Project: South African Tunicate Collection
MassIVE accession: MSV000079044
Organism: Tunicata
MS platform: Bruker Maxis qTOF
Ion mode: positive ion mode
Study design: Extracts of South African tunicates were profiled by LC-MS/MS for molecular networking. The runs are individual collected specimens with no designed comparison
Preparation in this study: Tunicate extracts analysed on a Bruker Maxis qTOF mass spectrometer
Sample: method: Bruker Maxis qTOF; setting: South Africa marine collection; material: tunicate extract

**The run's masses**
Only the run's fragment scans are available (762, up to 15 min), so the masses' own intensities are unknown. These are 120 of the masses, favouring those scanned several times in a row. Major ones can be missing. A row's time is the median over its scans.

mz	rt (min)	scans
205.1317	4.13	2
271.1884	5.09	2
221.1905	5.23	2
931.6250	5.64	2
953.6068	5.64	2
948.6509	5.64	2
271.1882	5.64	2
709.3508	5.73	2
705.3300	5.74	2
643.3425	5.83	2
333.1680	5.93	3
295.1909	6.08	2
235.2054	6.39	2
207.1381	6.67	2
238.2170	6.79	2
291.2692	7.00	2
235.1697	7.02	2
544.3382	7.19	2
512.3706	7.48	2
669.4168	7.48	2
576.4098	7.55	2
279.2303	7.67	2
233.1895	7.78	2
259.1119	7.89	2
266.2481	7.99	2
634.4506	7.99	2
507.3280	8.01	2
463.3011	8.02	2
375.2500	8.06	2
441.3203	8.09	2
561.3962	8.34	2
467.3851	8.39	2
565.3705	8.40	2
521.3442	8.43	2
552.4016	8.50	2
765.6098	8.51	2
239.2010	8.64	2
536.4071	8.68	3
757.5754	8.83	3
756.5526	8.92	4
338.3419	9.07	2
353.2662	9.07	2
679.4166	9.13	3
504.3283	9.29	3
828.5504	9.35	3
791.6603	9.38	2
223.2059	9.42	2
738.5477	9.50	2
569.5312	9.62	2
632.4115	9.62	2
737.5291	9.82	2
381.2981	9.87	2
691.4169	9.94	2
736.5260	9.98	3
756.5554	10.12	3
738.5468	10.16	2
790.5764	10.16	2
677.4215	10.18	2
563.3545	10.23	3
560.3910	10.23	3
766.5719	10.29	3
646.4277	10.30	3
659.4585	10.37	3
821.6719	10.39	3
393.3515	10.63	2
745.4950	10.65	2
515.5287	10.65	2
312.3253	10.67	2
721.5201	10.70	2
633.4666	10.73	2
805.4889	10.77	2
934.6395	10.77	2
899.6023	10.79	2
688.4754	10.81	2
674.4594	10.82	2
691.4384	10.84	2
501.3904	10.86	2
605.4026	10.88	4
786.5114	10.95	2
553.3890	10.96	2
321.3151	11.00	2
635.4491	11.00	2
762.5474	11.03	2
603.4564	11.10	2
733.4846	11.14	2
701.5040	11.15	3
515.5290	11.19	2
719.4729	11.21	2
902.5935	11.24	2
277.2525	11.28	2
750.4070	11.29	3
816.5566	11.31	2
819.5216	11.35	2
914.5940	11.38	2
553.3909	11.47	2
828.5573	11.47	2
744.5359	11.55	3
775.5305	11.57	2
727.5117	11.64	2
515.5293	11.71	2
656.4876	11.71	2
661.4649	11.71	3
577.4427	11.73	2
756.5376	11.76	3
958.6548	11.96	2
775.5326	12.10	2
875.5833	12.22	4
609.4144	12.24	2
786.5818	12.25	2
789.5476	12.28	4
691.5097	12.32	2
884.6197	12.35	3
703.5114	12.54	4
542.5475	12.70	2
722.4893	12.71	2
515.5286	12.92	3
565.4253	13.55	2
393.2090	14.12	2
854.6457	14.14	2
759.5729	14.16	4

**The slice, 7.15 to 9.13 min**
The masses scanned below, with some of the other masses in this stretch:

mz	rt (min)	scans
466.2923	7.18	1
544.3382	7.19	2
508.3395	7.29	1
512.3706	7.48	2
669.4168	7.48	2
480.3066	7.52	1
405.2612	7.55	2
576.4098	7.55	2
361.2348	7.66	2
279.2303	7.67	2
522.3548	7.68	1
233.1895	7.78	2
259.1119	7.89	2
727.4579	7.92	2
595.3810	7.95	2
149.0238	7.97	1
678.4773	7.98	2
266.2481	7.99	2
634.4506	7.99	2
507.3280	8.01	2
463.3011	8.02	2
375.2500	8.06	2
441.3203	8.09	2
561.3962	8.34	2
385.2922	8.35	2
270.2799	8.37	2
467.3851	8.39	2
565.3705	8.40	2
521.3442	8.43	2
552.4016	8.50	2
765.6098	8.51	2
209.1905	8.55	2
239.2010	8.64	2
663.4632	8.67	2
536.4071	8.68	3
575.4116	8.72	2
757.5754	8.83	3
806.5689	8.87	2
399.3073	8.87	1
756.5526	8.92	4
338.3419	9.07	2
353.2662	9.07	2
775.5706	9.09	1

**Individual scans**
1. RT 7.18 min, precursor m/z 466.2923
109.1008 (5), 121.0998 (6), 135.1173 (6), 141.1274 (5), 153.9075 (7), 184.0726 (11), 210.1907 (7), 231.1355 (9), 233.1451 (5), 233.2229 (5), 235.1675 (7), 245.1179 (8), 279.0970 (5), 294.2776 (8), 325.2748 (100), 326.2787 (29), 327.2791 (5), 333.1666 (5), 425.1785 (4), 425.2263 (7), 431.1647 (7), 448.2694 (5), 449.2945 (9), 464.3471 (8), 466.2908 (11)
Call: The ion is C22H45NO7P+. Estimated probability 0.97. Class: Glycerophospholipids. A better scan would help confirm this.
Peak formulas, by exact mass: 109.1008 C8H13+; 135.1173 C10H15+; 141.1274 C9H17O+; 184.0726 C5H15NO4P+; 245.1179 C15H17O3+; 294.2776 C19H36NO+ (C3H9O6P lost); 325.2748 C20H37O3+ (C2H8NO4P lost); 466.2908 C22H45NO7P+ precursor

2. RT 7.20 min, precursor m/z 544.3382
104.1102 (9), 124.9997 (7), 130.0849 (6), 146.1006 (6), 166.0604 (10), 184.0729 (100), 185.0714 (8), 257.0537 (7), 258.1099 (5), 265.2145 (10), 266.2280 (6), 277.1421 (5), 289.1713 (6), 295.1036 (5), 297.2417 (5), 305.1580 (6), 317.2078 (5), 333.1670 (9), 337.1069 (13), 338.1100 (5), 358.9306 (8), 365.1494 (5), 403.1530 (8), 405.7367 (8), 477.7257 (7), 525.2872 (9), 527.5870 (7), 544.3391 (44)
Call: C28H51NO7P+; most likely C28H50NO7P as [M+H]+. No structure assigned. Estimated probability 0.94. Class: Glycerophospholipids.
Peak formulas, by exact mass: 124.9997 C2H6O4P+; 184.0729 C5H15NO4P+; 258.1099 C8H21NO6P+; 265.2145 C17H29O2+; 277.1421 C16H21O4+; 297.2417 C18H33O3+; 544.3391 C28H51NO7P+ precursor

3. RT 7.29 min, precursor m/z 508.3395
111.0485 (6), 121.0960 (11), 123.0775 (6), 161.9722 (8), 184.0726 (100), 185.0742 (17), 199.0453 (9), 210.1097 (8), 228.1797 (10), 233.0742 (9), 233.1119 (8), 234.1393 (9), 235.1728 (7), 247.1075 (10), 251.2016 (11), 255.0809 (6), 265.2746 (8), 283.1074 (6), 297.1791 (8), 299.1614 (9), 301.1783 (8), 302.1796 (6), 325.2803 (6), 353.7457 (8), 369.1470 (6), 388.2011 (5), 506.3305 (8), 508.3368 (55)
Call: Ion formula probably C25H51NO7P+. Estimated probability 0.84. Class: Glycerophospholipids.
Peak formulas, by exact mass: 184.0726 C5H15NO4P+; 251.2016 C16H27O2+; 299.1614 C12H28O6P+; 301.1783 C12H30O6P+

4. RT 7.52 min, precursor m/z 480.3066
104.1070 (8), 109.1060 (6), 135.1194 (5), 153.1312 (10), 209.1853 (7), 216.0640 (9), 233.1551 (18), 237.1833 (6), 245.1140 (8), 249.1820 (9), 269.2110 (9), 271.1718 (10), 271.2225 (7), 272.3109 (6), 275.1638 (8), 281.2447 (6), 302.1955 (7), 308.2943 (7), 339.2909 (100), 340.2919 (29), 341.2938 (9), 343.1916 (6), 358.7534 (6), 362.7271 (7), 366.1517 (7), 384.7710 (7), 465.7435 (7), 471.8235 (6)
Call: Level 3: LPE 18:1 | C23H46NO7P | [M+H]+.
Peak formulas, by exact mass: 216.0640 C5H15NO6P+; 233.1551 C15H21O2+; 245.1140 C8H22O6P+; 269.2110 C16H29O3+; 308.2943 C20H38NO+ (C3H9O6P lost); 339.2909 C21H39O3+ (C2H8NO4P lost); 343.1916 C14H32O7P+ (C9H15N lost)

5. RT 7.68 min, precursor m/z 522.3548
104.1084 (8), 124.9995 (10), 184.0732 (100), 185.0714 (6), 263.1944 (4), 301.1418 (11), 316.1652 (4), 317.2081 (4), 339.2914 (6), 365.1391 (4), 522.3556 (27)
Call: LPC 18:1, C26H52NO7P, [M+H]+; lysophosphatidylcholine by its class-specific fragments.
Peak formulas, by exact mass: 104.1084 C5H14NO+; 124.9995 C2H6O4P+; 184.0732 C5H15NO4P+; 301.1418 C11H26O7P+; 339.2914 C21H39O3+ (C5H14NO4P lost); 522.3556 C26H53NO7P+ precursor

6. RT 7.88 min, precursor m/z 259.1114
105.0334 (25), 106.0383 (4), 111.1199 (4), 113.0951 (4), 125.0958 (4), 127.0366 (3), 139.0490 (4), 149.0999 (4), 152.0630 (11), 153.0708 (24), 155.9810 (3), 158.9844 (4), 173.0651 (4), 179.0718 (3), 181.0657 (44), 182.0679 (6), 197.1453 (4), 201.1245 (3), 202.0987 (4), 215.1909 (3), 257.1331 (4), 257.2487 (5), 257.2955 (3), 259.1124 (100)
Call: C19H15O+; most likely C19H14O as [M+H]+. No structure assigned. Estimated probability 0.91. Class: Benzene and substituted derivatives.
Peak formulas, by exact mass: 105.0334 C7H5O+ (C12H10 lost); 153.0708 C12H9+ (C7H6O lost); 181.0657 C13H9O+ (C6H6 lost); 259.1124 C19H15O+ precursor
Ranked candidates for C19H14O [M+H]+: O=C(c1ccccc1)c1ccc(-c2ccccc2)cc1: 0.42; O=C(c1ccccc1)c1ccc2c3c(cccc13)CC2: 0.03; something else: 0.55

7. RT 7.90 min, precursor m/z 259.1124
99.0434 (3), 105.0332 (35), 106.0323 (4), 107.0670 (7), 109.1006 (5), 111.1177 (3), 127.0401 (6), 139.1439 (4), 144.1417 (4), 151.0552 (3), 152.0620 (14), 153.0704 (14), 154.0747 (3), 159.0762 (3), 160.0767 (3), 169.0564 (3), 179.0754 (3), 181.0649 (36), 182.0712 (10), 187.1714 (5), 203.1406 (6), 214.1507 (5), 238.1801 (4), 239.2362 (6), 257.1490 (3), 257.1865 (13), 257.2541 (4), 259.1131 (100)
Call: C19H15O+; most likely C19H14O as [M+H]+. No structure assigned. Estimated probability 0.91. Class: Benzene and substituted derivatives.
Peak formulas, by exact mass: 105.0332 C7H5O+ (C12H10 lost); 151.0552 C12H7+ (C7H8O lost); 153.0704 C12H9+ (C7H6O lost); 181.0649 C13H9O+ (C6H6 lost); 259.1131 C19H15O+ precursor
Ranked candidates for C19H14O [M+H]+: O=C(c1ccccc1)c1ccc(-c2ccccc2)cc1: 0.42; O=C(c1ccccc1)c1ccc2c3c(cccc13)CC2: 0.03; something else: 0.55

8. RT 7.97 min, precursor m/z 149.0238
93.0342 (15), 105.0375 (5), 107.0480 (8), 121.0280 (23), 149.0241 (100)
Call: The ion is C8H5O3+. Estimated probability 1.00.
Peak formulas, by exact mass: 93.0342 C6H5O+ (C2O2 lost); 121.0280 C7H5O2+ (CO lost); 149.0241 C8H5O3+ precursor

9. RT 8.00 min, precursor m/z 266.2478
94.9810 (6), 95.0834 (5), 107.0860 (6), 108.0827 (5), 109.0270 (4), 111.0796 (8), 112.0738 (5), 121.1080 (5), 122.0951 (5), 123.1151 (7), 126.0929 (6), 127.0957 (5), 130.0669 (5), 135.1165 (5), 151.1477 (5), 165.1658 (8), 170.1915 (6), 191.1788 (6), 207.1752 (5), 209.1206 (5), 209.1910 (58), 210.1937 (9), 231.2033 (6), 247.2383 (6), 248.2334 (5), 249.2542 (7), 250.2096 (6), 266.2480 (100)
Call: The ion is C17H32NO+. Estimated probability 0.95.
Peak formulas, by exact mass: 107.0860 C8H11+ (C9H21NO lost); 111.0796 C7H11O+ (C10H21N lost); 126.0929 C7H12NO+ (C10H20 lost); 135.1165 C10H15+ (C7H17NO lost); 151.1477 C11H19+ (C6H13NO lost); 170.1915 C11H24N+ (C6H8O lost); 191.1788 C14H23+ (C3H9NO lost); 207.1752 C14H23O+ (C3H9N lost); 209.1910 C14H25O+ (C3H7N lost); 266.2480 C17H32NO+ precursor

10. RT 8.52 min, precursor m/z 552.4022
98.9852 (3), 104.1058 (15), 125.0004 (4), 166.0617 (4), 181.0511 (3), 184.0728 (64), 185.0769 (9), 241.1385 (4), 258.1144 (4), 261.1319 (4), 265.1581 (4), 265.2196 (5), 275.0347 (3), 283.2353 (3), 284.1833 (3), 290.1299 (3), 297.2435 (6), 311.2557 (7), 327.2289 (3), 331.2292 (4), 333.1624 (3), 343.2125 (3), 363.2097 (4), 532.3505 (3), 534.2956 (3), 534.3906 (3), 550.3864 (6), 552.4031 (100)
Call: Lipid: LPC 20:0 (C28H58NO7P, [M+H]+). Branching and the place of the chain on the backbone are not determined.
Peak formulas, by exact mass: 98.9852 H4O4P+; 125.0004 C2H6O4P+; 166.0617 C5H13NO3P+; 181.0511 C9H9O4+; 184.0728 C5H15NO4P+; 297.2435 C18H33O3+; 327.2289 C15H36O5P+; 534.3906 C28H57NO6P+ (H2O lost); 552.4031 C28H59NO7P+ precursor

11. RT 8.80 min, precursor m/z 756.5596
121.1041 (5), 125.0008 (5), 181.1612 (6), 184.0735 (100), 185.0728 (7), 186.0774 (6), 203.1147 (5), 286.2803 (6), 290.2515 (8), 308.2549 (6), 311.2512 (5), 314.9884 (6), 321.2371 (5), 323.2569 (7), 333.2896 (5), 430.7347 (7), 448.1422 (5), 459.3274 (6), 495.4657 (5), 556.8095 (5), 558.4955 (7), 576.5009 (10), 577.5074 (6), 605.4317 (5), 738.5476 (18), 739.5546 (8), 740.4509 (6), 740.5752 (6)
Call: C42H79NO8P+; most likely C42H78NO8P as [M+H]+. No structure assigned. Estimated probability 0.75. Class: Glycerophospholipids. A better scan would help confirm this.
Peak formulas, by exact mass: 125.0008 C2H6O4P+; 184.0735 C5H15NO4P+; 323.2569 C20H35O3+; 459.3274 C25H48O5P+; 576.5009 C36H66NO4+ (C6H13O4P lost); 738.5476 C42H77NO7P+ (H2O lost)

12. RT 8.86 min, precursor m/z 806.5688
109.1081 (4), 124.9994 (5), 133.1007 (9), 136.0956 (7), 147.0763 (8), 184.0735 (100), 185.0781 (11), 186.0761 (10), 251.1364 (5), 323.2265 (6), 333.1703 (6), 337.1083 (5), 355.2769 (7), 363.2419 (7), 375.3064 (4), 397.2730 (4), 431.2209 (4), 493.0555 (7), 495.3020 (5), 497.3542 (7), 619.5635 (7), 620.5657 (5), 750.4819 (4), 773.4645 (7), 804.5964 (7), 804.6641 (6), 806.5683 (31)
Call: Level 3: PC 38:6 | C46H80NO8P | [M+H]+. Only the total of carbons and double bonds is known.
Peak formulas, by exact mass: 124.9994 C2H6O4P+; 133.1007 C10H13+; 184.0735 C5H15NO4P+; 337.1083 C20H17O5+; 375.3064 C28H39+; 620.5657 C39H74NO4+ (C7H7O4P lost); 806.5683 C46H81NO8P+ precursor

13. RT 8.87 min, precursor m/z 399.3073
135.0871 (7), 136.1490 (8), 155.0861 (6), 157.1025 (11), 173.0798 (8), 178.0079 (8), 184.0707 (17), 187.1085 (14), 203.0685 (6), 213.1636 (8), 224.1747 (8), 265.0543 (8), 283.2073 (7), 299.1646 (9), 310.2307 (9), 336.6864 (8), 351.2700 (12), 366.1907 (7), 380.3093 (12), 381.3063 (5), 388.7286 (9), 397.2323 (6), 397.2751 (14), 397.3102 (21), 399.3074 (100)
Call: Low-mass fragments fit 157.1025 C12H13+, 155.0861 C12H11+. No confident formula. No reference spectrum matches.

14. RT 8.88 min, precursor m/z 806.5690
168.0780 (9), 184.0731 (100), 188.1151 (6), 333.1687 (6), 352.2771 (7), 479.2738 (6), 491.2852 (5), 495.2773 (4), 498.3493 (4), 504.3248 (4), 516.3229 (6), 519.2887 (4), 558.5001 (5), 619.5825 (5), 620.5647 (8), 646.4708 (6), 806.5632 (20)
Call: [M+H]+ of PC 38:6, C46H80NO8P (rule-based lipid annotation). Sum composition; the individual chains are not resolved.
Peak formulas, by exact mass: 168.0780 C5H15NO3P+; 184.0731 C5H15NO4P+; 479.2738 C23H44O8P+; 504.3248 C29H47NO4P+; 516.3229 C30H47NO4P+; 519.2887 C29H44O6P+; 619.5825 C44H75O+ (C2H6NO7P lost); 620.5647 C39H74NO4+ (C7H7O4P lost); 806.5632 C46H81NO8P+ precursor

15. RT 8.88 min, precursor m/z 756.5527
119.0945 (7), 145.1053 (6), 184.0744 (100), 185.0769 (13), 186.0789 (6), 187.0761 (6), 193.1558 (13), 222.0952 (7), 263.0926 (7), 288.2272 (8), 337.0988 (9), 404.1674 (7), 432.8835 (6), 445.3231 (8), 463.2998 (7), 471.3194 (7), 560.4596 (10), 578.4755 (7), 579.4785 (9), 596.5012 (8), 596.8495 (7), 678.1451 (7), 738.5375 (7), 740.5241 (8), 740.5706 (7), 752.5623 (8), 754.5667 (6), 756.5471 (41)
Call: Fragments are those of a phosphatidylcholine. Mass fits PC 34:3, C42H78NO8P, as [M+H]+.
Peak formulas, by exact mass: 184.0744 C5H15NO4P+; 187.0761 C12H11O2+; 263.0926 C14H15O5+; 740.5241 C41H75NO8P+ (CH4 lost); 756.5471 C42H79NO8P+ precursor

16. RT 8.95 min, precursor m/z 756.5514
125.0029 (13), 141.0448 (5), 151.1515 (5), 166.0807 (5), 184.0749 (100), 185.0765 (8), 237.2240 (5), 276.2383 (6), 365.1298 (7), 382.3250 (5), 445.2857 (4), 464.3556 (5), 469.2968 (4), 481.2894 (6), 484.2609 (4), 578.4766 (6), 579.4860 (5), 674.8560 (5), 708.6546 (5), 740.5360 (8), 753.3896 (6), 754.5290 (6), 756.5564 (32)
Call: Level 3: PC 34:3 | C42H78NO8P | [M+H]+.
Peak formulas, by exact mass: 578.4766 C35H64NO5+ (C7H15O3P lost); 756.5564 C42H79NO8P+ precursor

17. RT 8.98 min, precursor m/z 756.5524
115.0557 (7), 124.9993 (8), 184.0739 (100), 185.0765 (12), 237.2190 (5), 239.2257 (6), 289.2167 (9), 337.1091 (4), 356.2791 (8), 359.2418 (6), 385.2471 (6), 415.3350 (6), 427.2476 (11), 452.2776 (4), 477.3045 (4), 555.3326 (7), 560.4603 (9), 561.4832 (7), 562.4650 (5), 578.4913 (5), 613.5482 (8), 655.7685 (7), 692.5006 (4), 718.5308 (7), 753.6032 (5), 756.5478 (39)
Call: [M+H]+ of PC 34:3, C42H78NO8P (rule-based lipid annotation). Sum composition; the individual chains are not resolved.
Peak formulas, by exact mass: 115.0557 C9H7+; 124.9993 C2H6O4P+; 184.0739 C5H15NO4P+; 289.2167 C19H29O2+; 356.2791 C20H38NO4+; 427.2476 C19H40O8P+; 452.2776 C21H43NO7P+; 692.5006 C40H71NO6P+; 756.5478 C42H79NO8P+ precursor

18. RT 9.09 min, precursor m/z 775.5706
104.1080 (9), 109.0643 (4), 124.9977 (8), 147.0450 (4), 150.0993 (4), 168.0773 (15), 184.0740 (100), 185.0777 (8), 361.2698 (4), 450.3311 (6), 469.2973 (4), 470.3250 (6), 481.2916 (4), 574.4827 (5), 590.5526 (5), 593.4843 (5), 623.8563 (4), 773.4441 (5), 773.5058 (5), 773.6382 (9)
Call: Ion formula probably C45H80N2O6P+. Estimated probability 0.65.
Peak formulas, by exact mass: 104.1080 C5H14NO+; 109.0643 C7H9O+; 124.9977 C4HN2O3+; 147.0450 C9H7O2+; 168.0773 C5H15NO3P+; 184.0740 C5H15NO4P+; 590.5526 C38H72NO3+ (C7H8NO3P lost)

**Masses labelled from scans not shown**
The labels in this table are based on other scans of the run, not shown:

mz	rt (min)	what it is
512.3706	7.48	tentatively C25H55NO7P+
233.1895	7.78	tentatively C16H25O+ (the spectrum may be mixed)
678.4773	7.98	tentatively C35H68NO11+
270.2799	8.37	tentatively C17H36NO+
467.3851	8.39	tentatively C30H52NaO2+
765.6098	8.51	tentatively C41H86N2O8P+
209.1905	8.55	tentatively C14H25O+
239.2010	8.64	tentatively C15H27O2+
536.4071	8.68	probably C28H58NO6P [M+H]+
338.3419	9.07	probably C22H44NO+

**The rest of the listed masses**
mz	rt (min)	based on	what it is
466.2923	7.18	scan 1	probably C22H45NO7P+
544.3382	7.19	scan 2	probably C28H50NO7P [M+H]+
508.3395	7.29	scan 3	tentatively C25H51NO7P+
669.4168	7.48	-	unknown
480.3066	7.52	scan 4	LPE 18:1, C23H46NO7P [M+H]+
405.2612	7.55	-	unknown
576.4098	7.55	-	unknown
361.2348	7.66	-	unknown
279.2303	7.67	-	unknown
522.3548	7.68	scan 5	LPC 18:1, C26H52NO7P [M+H]+
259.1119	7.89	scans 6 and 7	probably C19H14O [M+H]+
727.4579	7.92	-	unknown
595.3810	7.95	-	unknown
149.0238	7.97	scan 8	C8H5O3+
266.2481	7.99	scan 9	C17H32NO+
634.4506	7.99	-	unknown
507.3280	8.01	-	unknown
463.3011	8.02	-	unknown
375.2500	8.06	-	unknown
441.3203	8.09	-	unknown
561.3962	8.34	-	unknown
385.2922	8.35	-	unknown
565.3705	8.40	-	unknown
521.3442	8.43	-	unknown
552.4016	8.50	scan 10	LPC 20:0, C28H58NO7P [M+H]+
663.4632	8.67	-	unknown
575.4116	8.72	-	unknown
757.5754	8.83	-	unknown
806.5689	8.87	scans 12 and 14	PC 38:6, C46H80NO8P [M+H]+
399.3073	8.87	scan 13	unknown
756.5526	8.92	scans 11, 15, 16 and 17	PC 34:3, C42H78NO8P [M+H]+
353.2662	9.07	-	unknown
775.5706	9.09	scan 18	tentatively C45H80N2O6P+